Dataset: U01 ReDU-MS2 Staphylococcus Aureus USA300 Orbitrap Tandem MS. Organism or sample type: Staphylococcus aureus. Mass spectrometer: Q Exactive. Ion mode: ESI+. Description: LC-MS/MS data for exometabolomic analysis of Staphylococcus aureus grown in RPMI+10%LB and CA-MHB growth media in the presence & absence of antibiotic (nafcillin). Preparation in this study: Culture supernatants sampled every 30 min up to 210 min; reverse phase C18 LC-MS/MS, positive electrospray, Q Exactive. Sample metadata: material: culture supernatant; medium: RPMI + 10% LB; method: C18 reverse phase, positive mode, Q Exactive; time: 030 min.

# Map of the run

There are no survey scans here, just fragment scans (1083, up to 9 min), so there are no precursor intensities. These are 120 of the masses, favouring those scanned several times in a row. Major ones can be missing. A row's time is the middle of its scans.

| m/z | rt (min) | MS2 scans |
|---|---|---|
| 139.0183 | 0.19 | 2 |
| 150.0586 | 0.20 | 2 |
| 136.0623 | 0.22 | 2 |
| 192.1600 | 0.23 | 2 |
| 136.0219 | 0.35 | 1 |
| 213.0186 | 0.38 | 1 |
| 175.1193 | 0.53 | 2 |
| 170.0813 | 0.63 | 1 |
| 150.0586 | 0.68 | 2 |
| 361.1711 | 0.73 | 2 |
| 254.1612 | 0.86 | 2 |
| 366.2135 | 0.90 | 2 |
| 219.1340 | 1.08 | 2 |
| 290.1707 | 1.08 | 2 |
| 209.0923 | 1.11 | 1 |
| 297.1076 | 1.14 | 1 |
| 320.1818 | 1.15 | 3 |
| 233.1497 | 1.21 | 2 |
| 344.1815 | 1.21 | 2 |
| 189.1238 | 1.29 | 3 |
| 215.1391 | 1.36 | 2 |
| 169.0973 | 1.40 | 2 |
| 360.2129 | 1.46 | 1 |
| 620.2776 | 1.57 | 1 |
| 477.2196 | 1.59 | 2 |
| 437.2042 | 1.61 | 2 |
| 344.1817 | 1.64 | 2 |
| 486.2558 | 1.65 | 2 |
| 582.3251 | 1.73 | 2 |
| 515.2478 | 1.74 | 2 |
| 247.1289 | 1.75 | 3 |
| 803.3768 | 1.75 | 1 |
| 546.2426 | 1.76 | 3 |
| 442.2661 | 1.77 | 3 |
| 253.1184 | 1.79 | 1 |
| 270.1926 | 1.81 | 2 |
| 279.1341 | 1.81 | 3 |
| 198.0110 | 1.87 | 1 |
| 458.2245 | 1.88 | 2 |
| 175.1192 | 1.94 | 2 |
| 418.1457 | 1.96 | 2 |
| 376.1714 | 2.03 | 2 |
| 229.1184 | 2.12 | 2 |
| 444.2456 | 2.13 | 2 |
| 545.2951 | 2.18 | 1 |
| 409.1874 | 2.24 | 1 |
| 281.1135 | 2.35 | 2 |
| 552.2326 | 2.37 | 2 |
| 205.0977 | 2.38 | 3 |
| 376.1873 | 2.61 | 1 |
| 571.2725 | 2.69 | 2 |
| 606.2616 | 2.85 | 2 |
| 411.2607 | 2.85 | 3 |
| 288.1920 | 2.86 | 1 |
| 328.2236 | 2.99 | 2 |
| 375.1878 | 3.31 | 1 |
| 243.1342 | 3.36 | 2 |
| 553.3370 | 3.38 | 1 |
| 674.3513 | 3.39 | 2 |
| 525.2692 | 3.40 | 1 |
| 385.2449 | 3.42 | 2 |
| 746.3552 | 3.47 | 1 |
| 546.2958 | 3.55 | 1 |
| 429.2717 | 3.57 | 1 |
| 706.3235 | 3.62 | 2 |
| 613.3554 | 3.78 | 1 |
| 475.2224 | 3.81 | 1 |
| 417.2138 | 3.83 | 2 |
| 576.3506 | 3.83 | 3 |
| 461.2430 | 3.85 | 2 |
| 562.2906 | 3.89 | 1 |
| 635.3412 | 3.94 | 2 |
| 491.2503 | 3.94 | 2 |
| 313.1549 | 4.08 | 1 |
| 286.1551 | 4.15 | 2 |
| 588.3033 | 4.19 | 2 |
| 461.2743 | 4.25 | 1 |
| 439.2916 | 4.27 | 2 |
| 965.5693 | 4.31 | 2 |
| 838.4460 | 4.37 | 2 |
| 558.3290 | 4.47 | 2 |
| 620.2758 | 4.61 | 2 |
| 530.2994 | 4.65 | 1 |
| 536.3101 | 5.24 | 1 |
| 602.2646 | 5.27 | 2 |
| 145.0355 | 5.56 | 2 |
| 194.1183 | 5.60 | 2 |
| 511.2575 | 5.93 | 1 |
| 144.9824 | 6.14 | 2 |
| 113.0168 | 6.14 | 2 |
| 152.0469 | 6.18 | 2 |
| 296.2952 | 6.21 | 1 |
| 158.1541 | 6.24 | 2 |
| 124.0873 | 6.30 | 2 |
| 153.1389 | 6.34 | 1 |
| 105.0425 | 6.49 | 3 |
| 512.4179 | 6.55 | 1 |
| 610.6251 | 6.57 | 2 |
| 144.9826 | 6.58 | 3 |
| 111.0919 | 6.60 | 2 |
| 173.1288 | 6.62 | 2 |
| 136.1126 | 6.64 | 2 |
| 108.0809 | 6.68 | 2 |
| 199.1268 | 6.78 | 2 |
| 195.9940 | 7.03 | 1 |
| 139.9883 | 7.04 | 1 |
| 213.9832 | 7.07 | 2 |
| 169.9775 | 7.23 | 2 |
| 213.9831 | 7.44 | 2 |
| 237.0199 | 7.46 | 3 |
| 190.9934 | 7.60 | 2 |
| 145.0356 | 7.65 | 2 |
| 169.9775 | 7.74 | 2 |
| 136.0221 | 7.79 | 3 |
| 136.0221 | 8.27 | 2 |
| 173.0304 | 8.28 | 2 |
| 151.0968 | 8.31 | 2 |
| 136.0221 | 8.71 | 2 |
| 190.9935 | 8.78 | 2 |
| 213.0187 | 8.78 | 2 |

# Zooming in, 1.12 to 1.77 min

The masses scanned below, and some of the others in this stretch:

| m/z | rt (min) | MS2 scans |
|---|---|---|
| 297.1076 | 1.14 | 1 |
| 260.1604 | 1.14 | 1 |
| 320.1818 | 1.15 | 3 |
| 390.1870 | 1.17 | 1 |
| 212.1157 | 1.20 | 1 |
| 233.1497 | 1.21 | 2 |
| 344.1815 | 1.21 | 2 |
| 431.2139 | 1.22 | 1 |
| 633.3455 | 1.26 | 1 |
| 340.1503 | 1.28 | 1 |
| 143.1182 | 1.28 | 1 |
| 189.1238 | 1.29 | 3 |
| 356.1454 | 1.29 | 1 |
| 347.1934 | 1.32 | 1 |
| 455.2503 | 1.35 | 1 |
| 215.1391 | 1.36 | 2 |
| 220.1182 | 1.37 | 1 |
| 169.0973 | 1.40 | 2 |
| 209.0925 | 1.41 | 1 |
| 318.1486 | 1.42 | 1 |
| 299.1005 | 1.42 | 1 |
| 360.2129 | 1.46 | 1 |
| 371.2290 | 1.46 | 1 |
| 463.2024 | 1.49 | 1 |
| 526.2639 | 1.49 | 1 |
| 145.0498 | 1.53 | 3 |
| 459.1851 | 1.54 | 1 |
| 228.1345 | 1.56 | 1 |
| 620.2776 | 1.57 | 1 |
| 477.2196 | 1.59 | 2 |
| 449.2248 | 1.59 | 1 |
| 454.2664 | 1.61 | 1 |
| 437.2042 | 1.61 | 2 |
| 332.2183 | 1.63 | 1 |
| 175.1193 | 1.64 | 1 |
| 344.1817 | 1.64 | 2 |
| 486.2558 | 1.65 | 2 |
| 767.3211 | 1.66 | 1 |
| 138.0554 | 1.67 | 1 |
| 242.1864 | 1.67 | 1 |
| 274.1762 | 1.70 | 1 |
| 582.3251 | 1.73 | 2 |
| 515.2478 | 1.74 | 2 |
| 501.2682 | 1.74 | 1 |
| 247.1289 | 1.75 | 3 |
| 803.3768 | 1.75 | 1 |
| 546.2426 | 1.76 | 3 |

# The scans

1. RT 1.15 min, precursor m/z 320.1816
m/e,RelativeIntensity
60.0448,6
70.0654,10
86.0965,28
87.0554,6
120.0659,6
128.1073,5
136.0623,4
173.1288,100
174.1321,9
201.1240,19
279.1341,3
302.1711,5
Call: C13H26N3O6+; most likely C13H25N3O6 as [M+H]+. No structure assigned. Likely class: Polypeptides.
Peak formulas, by exact mass: 302.1711 C13H24N3O5+ (loss of H2O); 201.1240 C9H17N2O3+ (loss of C4H9NO3); 173.1288 C8H17N2O2+ (loss of C5H9NO4); 128.1073 C7H14NO+ (loss of C6H12N2O5); 120.0659 C4H10NO3+; 87.0554 C3H7N2O+; 86.0965 C5H12N+; 70.0654 C4H8N+; 60.0448 C2H6NO+

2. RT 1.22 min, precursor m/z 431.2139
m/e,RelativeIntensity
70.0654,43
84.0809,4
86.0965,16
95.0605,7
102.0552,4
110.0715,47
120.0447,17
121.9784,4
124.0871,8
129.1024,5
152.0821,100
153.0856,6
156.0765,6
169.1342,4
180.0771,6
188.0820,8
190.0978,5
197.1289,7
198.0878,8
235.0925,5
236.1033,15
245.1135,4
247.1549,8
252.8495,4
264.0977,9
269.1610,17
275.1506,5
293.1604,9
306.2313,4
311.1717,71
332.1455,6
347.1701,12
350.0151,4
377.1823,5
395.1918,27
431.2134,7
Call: C18H31N4O8+; most likely C18H30N4O8 as [M+H]+. No structure assigned.
Structure candidates for C18H30N4O8 [M+H]+, most likely first: CC(C)CC(NC(=O)C(Cc1c[nH]cn1)NCC1(O)OC(CO)C(O)C1O)C(=O)O (in silico) 0.06; CC(C)CC(NC(=O)C(Cc1cnc[nH]1)NC1OC(CO)C(O)C(O)C1O)C(=O)O 0.05; CCC(C)C(NC(=O)C(Cc1c[nH]cn1)NCC1(O)OC(CO)C(O)C1O)C(=O)O (in silico) 0.03; other 0.86
Peak formulas, by exact mass: 431.2134 precursor; 395.1918 C18H27N4O6+ (loss of 2 H2O); 377.1823 C18H25N4O5+ (loss of 3 H2O); 347.1701 C16H27O8+ (loss of C2H4N4); 332.1455 C13H22N3O7+ (loss of C5H9NO); 269.1610 C12H21N4O3+ (loss of C6H10O5); 245.1135 C10H17N2O5+ (loss of C8H14N2O3); 236.1033 C11H14N3O3+ (loss of C7H17NO5); 235.0925 C8H15N2O6+ (loss of C10H16N2O2); 198.0878 C8H12N3O3+; 197.1289 C10H17N2O2+; 190.0978 C10H12N3O+; 188.0820 C10H10N3O+; 180.0771 C8H10N3O2+; 156.0765 C6H10N3O2+; 152.0821 C7H10N3O+; 129.1024 C6H13N2O+; 124.0871 C6H10N3+; 120.0447 C7H6NO+; 110.0715 C5H8N3+; 95.0605 C5H7N2+; 86.0965 C5H12N+; 84.0809 C5H10N+; 70.0654 C4H8N+

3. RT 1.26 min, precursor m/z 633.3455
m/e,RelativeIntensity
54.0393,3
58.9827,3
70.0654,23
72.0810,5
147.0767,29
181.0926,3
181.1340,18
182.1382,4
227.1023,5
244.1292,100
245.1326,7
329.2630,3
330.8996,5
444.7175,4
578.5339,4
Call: Fragments with one fitting formula: 147.0767 C5H11N2O3+, 70.0654 C4H8N+. Often a marker: 70.0654 (proline immonium); isomers are possible.

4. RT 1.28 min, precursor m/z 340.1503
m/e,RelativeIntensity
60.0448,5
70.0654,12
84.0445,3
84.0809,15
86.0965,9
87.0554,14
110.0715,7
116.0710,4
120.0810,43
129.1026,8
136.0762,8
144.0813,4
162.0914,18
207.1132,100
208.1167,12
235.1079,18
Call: Tentatively Ser-Phe-Ser, NC(CO)C(=O)NC(Cc1ccccc1)C(=O)NC(CO)C(=O)O or a related isomer (C15H21N3O6, [M+H]+). Likely class: Polypeptides.
Peak formulas, by exact mass: 235.1079 C12H15N2O3+ (loss of C3H7NO3); 207.1132 C11H15N2O2+ (loss of C4H7NO4); 162.0914 C10H12NO+ (loss of C5H10N2O5); 136.0762 C8H10NO+; 129.1026 C6H13N2O+; 120.0810 C8H10N+; 116.0710 C5H10NO2+; 110.0715 C5H8N3+; 87.0554 C3H7N2O+; 86.0965 C5H12N+; 84.0809 C5H10N+; 70.0654 C4H8N+; 60.0448 C2H6NO+

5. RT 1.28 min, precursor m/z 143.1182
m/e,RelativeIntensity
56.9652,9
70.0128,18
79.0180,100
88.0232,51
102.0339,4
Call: Tentative composition C7H15N2O+. May be an in-source fragment. Some main peaks are unassigned, so the spectrum may be mixed.

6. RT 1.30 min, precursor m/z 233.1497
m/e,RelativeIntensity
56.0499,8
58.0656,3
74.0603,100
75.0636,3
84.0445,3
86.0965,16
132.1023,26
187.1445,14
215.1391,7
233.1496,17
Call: C10H21N2O4+; most likely C10H20N2O4 as [M+H]+. No structure assigned. Likely class: Carboxylic acids and derivatives.
Peak formulas, by exact mass: 233.1496 precursor; 215.1391 C10H19N2O3+ (loss of H2O); 187.1445 C9H19N2O2+ (loss of CH2O2); 132.1023 C6H14NO2+ (loss of C4H7NO2); 86.0965 C5H12N+ (loss of C5H9NO4); 74.0603 C3H8NO+ (loss of C7H13NO3); 56.0499 C3H6N+ (loss of C7H15NO4)

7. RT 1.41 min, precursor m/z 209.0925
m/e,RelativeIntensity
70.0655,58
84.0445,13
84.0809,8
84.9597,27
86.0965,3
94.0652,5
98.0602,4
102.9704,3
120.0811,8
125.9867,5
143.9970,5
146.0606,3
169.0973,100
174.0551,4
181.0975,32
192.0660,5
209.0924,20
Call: Tentative composition C10H13N2O3+. May be an in-source fragment.
Peak formulas, by exact mass: 209.0924 precursor; 192.0660 C10H10NO3+ (loss of NH3); 181.0975 C9H13N2O2+ (loss of CO); 120.0811 C8H10N+ (loss of C2H3NO3); 94.0652 C6H8N+ (loss of C4H5NO3); 84.0809 C5H10N+ (loss of C5H3NO3); 84.0445 C4H6NO+ (loss of C6H7NO2); 70.0655 C4H8N+ (loss of C6H5NO3)

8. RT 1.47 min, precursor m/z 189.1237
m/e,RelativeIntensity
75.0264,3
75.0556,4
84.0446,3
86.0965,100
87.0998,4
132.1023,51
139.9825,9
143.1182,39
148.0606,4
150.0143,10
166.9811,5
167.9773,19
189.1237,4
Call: C8H17N2O3+; most likely C8H16N2O3 as [M+H]+. No structure assigned. Likely class: Carboxylic acids and derivatives. A better scan would help confirm this.
Structure candidates for C8H16N2O3 [M+H]+, most likely first: Gly-Leu, CC(C)CC(NC(=O)CN)C(=O)O 0.32; Gly-Ile, CCC(C)C(NC(=O)CN)C(=O)O 0.07; other 0.61
Peak formulas, by exact mass: 189.1237 precursor; 143.1182 C7H15N2O+ (loss of CH2O2); 132.1023 C6H14NO2+ (loss of C2H3NO); 86.0965 C5H12N+ (loss of C3H5NO3)

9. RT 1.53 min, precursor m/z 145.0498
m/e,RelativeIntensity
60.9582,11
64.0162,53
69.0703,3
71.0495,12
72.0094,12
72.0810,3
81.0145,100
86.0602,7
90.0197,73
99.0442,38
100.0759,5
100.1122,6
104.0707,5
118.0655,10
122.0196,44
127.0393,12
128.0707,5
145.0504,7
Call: Ion formula C6H9O4+; adduct and structure open. Some main peaks are unassigned, so the spectrum may be mixed.

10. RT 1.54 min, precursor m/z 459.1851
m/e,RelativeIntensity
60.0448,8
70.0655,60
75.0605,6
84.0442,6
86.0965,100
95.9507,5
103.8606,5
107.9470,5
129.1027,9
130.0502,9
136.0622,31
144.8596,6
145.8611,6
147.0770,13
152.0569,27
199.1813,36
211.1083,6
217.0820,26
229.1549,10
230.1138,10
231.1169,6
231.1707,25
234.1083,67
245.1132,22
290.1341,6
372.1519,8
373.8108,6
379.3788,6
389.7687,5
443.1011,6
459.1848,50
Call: C20H28N4NaO7+; most likely C20H28N4O7 as [M+Na]+. No structure assigned. Likely class: Polypeptides. This ion alone may not settle the call.
Peak formulas, by exact mass: 459.1848 precursor; 245.1132 C10H17N2O5+; 234.1083 C8H16N3O5+; 231.1707 C11H23N2O3+; 231.1169 C18H15+; 230.1138 C9H16N3O4+; 229.1549 C11H21N2O3+; 217.0820 C8H13N2O5+; 211.1083 C10H15N2O3+; 199.1813 C11H23N2O+; 147.0770 C5H11N2O3+; 130.0502 C5H8NO3+; 129.1027 C6H13N2O+; 86.0965 C5H12N+; 84.0442 C4H6NO+; 70.0655 C4H8N+; 60.0448 C2H6NO+

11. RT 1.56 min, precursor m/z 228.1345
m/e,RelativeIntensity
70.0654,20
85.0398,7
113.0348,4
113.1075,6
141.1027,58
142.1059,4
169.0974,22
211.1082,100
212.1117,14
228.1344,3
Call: C10H18N3O3+; most likely C10H17N3O3 as [M+H]+. No structure assigned. Likely class: Carboxylic acids and derivatives.
Structure candidates for C10H17N3O3 [M+H]+, most likely first: Cordycedipeptide A, CCC(C)C1NC(=O)C(CC(N)=O)NC1=O 0.39; CC(C)CC1NC(=O)C(CC(N)=O)NC1=O 0.20; other 0.41
Peak formulas, by exact mass: 228.1344 precursor; 211.1082 C10H15N2O3+ (loss of NH3); 169.0974 C8H13N2O2+ (loss of C2H5NO); 141.1027 C7H13N2O+ (loss of C3H5NO2); 113.1075 C6H13N2+ (loss of C4H5NO3); 113.0348 C4H5N2O2+ (loss of C6H13NO); 85.0398 C3H5N2O+ (loss of C7H13NO2); 70.0654 C4H8N+ (loss of C6H10N2O3)

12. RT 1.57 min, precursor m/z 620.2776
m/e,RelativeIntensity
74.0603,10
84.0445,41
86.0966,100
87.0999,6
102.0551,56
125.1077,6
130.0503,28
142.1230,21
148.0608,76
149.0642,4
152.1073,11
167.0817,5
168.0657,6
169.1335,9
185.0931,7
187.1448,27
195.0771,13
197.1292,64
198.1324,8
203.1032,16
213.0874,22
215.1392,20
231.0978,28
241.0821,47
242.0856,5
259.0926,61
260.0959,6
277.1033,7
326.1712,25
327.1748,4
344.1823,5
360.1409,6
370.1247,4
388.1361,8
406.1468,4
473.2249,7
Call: C25H42N5O13+; most likely C25H41N5O13 as [M+H]+. No structure assigned. Likely class: Polypeptides.
Structure candidates for C25H41N5O13 [M+H]+, most likely first: CC(C)CC(N)C(=O)NC(C(=O)NC(CCC(=O)O)C(=O)NC(CCC(=O)O)C(=O)NC(CCC(=O)O)C(=O)O)C(C)O (in silico) 0.09; CCC(C)C(N)C(=O)NC(C(=O)NC(CCC(=O)O)C(=O)NC(CCC(=O)O)C(=O)NC(CCC(=O)O)C(=O)O)C(C)O (in silico) 0.04; other 0.87
Peak formulas, by exact mass: 388.1361 C15H22N3O9+; 370.1247 C15H20N3O8+; 360.1409 C14H22N3O8+; 344.1823 C15H26N3O6+; 326.1712 C15H24N3O5+; 277.1033 C10H17N2O7+; 259.0926 C10H15N2O6+; 241.0821 C10H13N2O5+; 231.0978 C9H15N2O5+; 215.1392 C10H19N2O3+; 213.0874 C9H13N2O4+; 203.1032 C8H15N2O4+; 197.1292 C10H17N2O2+; 195.0771 C9H11N2O3+; 187.1448 C9H19N2O2+; 185.0931 C8H13N2O3+; 169.1335 C9H17N2O+; 168.0657 C8H10NO3+; 167.0817 C8H11N2O2+; 152.1073 C9H14NO+; 148.0608 C5H10NO4+; 142.1230 C8H16NO+; 130.0503 C5H8NO3+; 125.1077 C7H13N2+; 102.0551 C4H8NO2+; 86.0966 C5H12N+; 84.0445 C4H6NO+; 74.0603 C3H8NO+

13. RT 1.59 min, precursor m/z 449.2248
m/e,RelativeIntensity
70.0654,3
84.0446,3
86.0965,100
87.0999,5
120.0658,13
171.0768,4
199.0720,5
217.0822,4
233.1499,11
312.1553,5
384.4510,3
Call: C18H33N4O9+; most likely C18H32N4O9 as [M+H]+. No structure assigned. Likely class: Polypeptides.
Structure candidates for C18H32N4O9 [M+H]+, most likely first: CCC(C)C(NC(=O)C(CO)NC(=O)C(N)CCC(=O)O)C(=O)NC(C(=O)O)C(C)O (in silico) 0.09; CC(C)CC(NC(=O)C(CO)NC(=O)C(N)CCC(=O)O)C(=O)NC(C(=O)O)C(C)O (in silico) 0.03; other 0.88
Peak formulas, by exact mass: 312.1553 C14H22N3O5+ (loss of C4H11NO4); 233.1499 C10H21N2O4+; 199.0720 C8H11N2O4+; 171.0768 C7H11N2O3+; 120.0658 C4H10NO3+; 86.0965 C5H12N+

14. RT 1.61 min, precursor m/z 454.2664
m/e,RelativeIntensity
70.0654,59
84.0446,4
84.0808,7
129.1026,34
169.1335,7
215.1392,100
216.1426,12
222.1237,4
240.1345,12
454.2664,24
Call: Ion formula C21H36N5O6+; adduct and structure open. Likely class: Polypeptides.
Peak formulas, by exact mass: 454.2664 precursor; 240.1345 C11H18N3O3+; 215.1392 C10H19N2O3+; 169.1335 C9H17N2O+; 129.1026 C6H13N2O+; 84.0808 C5H10N+; 70.0654 C4H8N+

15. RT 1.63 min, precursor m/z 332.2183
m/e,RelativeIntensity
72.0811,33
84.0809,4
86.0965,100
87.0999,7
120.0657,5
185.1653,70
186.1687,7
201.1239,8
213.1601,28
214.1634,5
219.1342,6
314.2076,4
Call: C15H30N3O5+; most likely C15H29N3O5 as [M+H]+. No structure assigned.
Structure candidates for C15H29N3O5 [M+H]+, most likely first: Leu-Val-Thr, CC(C)CC(N)C(=O)NC(C(=O)NC(C(=O)O)C(C)O)C(C)C 0.09; Ile-Val-Thr, CCC(C)C(N)C(=O)NC(C(=O)NC(C(=O)O)C(C)O)C(C)C 0.03; other 0.88
Peak formulas, by exact mass: 219.1342 C9H19N2O4+ (loss of C6H11NO); 213.1601 C11H21N2O2+ (loss of C4H9NO3); 201.1239 C9H17N2O3+ (loss of C6H13NO2); 185.1653 C10H21N2O+ (loss of C5H9NO4); 120.0657 C4H10NO3+; 86.0965 C5H12N+; 84.0809 C5H10N+; 72.0811 C4H10N+

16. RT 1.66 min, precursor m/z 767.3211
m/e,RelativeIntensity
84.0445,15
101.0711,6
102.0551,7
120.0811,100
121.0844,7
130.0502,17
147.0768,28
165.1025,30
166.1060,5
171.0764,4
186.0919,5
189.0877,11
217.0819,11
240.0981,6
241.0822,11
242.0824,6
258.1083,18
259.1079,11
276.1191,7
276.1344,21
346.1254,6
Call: Ion formula C32H47N8O14+; adduct and structure open. Likely class: Polypeptides.
Peak formulas, by exact mass: 276.1344 C14H18N3O3+; 276.1191 C10H18N3O6+; 259.1079 C14H15N2O3+; 258.1083 C10H16N3O5+; 242.0824 C14H12NO3+; 241.0822 C10H13N2O5+; 240.0981 C10H14N3O4+; 217.0819 C8H13N2O5+; 189.0877 C7H13N2O4+; 186.0919 C12H12NO+; 171.0764 C7H11N2O3+; 165.1025 C9H13N2O+; 147.0768 C5H11N2O3+; 130.0502 C5H8NO3+; 120.0811 C8H10N+; 102.0551 C4H8NO2+; 101.0711 C4H9N2O+; 84.0445 C4H6NO+

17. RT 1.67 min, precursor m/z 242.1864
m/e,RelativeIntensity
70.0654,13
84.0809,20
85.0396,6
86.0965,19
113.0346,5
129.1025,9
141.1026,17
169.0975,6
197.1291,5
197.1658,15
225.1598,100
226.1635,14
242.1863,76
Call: C12H24N3O2+; most likely C12H23N3O2 as [M+H]+. No structure assigned.
Structure candidates for C12H23N3O2 [M+H]+, most likely first: 3-(4-aminobutyl)-6-(2-methylpropyl)piperazine-2,5-dione, CC(C)CC1NC(=O)C(CCCCN)NC1=O 0.40; 3-(4-aminobutyl)-6-[(2S)-butan-2-yl]piperazine-2,5-dione, CCC(C)C1NC(=O)C(CCCCN)NC1=O (in silico) 0.10; other 0.50
Peak formulas, by exact mass: 242.1863 precursor; 225.1598 C12H21N2O2+ (loss of NH3); 197.1658 C11H21N2O+ (loss of CH3NO); 197.1291 C10H17N2O2+ (loss of C2H7N); 169.0975 C8H13N2O2+ (loss of C4H11N); 141.1026 C7H13N2O+ (loss of C5H11NO); 129.1025 C6H13N2O+ (loss of C6H11NO); 113.0346 C4H5N2O2+ (loss of C8H19N); 86.0965 C5H12N+ (loss of C7H12N2O2); 85.0396 C3H5N2O+ (loss of C9H19NO); 84.0809 C5H10N+ (loss of C7H14N2O2); 70.0654 C4H8N+ (loss of C8H16N2O2)

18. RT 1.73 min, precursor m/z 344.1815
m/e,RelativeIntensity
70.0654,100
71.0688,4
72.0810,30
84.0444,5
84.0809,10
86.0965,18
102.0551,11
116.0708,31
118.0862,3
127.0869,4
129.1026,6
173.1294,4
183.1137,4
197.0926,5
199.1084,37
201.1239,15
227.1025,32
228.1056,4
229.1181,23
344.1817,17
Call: Tentatively Pro-Glu-Val, CC(C)C(NC(=O)C(CCC(=O)O)NC(=O)C1CCCN1)C(=O)O or a related isomer (C15H25N3O6, [M+H]+).
Peak formulas, by exact mass: 344.1817 precursor; 229.1181 C10H17N2O4+ (loss of C5H9NO2); 227.1025 C10H15N2O4+ (loss of C5H11NO2); 201.1239 C9H17N2O3+ (loss of C6H9NO3); 199.1084 C9H15N2O3+ (loss of C6H11NO3); 197.0926 C9H13N2O3+ (loss of C6H13NO3); 183.1137 C9H15N2O2+ (loss of C6H11NO4); 129.1026 C6H13N2O+; 116.0708 C5H10NO2+; 102.0551 C4H8NO2+; 86.0965 C5H12N+; 84.0809 C5H10N+; 84.0444 C4H6NO+; 72.0810 C4H10N+; 70.0654 C4H8N+

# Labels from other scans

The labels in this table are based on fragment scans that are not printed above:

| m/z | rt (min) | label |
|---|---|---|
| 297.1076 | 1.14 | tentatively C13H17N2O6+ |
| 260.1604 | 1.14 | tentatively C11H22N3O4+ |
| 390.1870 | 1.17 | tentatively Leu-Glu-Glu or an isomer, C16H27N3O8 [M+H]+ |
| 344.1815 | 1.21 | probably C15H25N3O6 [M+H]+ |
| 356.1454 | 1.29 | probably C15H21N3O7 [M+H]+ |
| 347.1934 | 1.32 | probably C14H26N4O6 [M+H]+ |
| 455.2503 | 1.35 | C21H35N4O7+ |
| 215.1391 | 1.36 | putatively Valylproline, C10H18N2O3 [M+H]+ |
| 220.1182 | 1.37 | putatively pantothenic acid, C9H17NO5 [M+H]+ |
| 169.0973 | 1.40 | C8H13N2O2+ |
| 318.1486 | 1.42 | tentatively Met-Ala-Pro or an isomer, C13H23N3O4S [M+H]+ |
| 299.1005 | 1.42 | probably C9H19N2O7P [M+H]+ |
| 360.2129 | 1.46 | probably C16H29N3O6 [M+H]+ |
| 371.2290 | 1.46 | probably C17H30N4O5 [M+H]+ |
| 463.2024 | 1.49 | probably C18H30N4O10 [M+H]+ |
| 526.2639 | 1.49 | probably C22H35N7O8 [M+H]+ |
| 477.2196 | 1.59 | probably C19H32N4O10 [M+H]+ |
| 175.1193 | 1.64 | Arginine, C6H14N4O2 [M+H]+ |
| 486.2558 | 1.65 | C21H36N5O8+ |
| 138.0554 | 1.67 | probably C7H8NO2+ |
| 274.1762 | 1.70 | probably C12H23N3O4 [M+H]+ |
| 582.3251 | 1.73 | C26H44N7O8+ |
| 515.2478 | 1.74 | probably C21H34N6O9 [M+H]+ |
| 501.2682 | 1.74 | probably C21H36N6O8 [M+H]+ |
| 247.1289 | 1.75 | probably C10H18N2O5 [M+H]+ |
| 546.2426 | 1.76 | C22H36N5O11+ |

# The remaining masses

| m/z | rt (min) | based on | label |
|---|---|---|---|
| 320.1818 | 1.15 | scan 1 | probably C13H25N3O6 [M+H]+ |
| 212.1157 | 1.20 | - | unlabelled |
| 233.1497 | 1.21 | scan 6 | probably C10H20N2O4 [M+H]+ |
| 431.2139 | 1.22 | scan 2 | probably C18H30N4O8 [M+H]+ |
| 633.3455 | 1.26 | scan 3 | unlabelled |
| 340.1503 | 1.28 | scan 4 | tentatively Ser-Phe-Ser or an isomer, C15H21N3O6 [M+H]+ |
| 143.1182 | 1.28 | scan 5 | tentatively C7H15N2O+ (the spectrum may be mixed) |
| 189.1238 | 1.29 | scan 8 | probably C8H16N2O3 [M+H]+ |
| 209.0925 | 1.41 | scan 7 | tentatively C10H13N2O3+ |
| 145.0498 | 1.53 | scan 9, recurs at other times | probably C6H9O4+ (the spectrum may be mixed) (perhaps background, or a peak's tail) |
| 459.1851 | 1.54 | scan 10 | probably C20H28N4O7 [M+Na]+ |
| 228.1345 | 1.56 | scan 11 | probably C10H17N3O3 [M+H]+ |
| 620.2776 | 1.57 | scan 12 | probably C25H41N5O13 [M+H]+ |
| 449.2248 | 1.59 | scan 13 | probably C18H32N4O9 [M+H]+ |
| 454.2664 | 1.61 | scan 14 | C21H36N5O6+ |
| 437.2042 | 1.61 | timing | probably [M+H]+ of the molecule that gives 459.1851 (C20H28N4O7) |
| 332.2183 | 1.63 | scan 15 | probably C15H29N3O5 [M+H]+ |
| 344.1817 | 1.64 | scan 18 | tentatively Pro-Glu-Val or an isomer, C15H25N3O6 [M+H]+ |
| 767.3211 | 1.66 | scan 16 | C32H47N8O14+ |
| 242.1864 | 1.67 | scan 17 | probably C12H23N3O2 [M+H]+ |
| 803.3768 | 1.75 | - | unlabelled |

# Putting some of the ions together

- At 1.54 min, 2 masses probably come from one molecule, C20H28N4O7: 459.1851 [M+Na]+ and 437.2042 [M+H]+.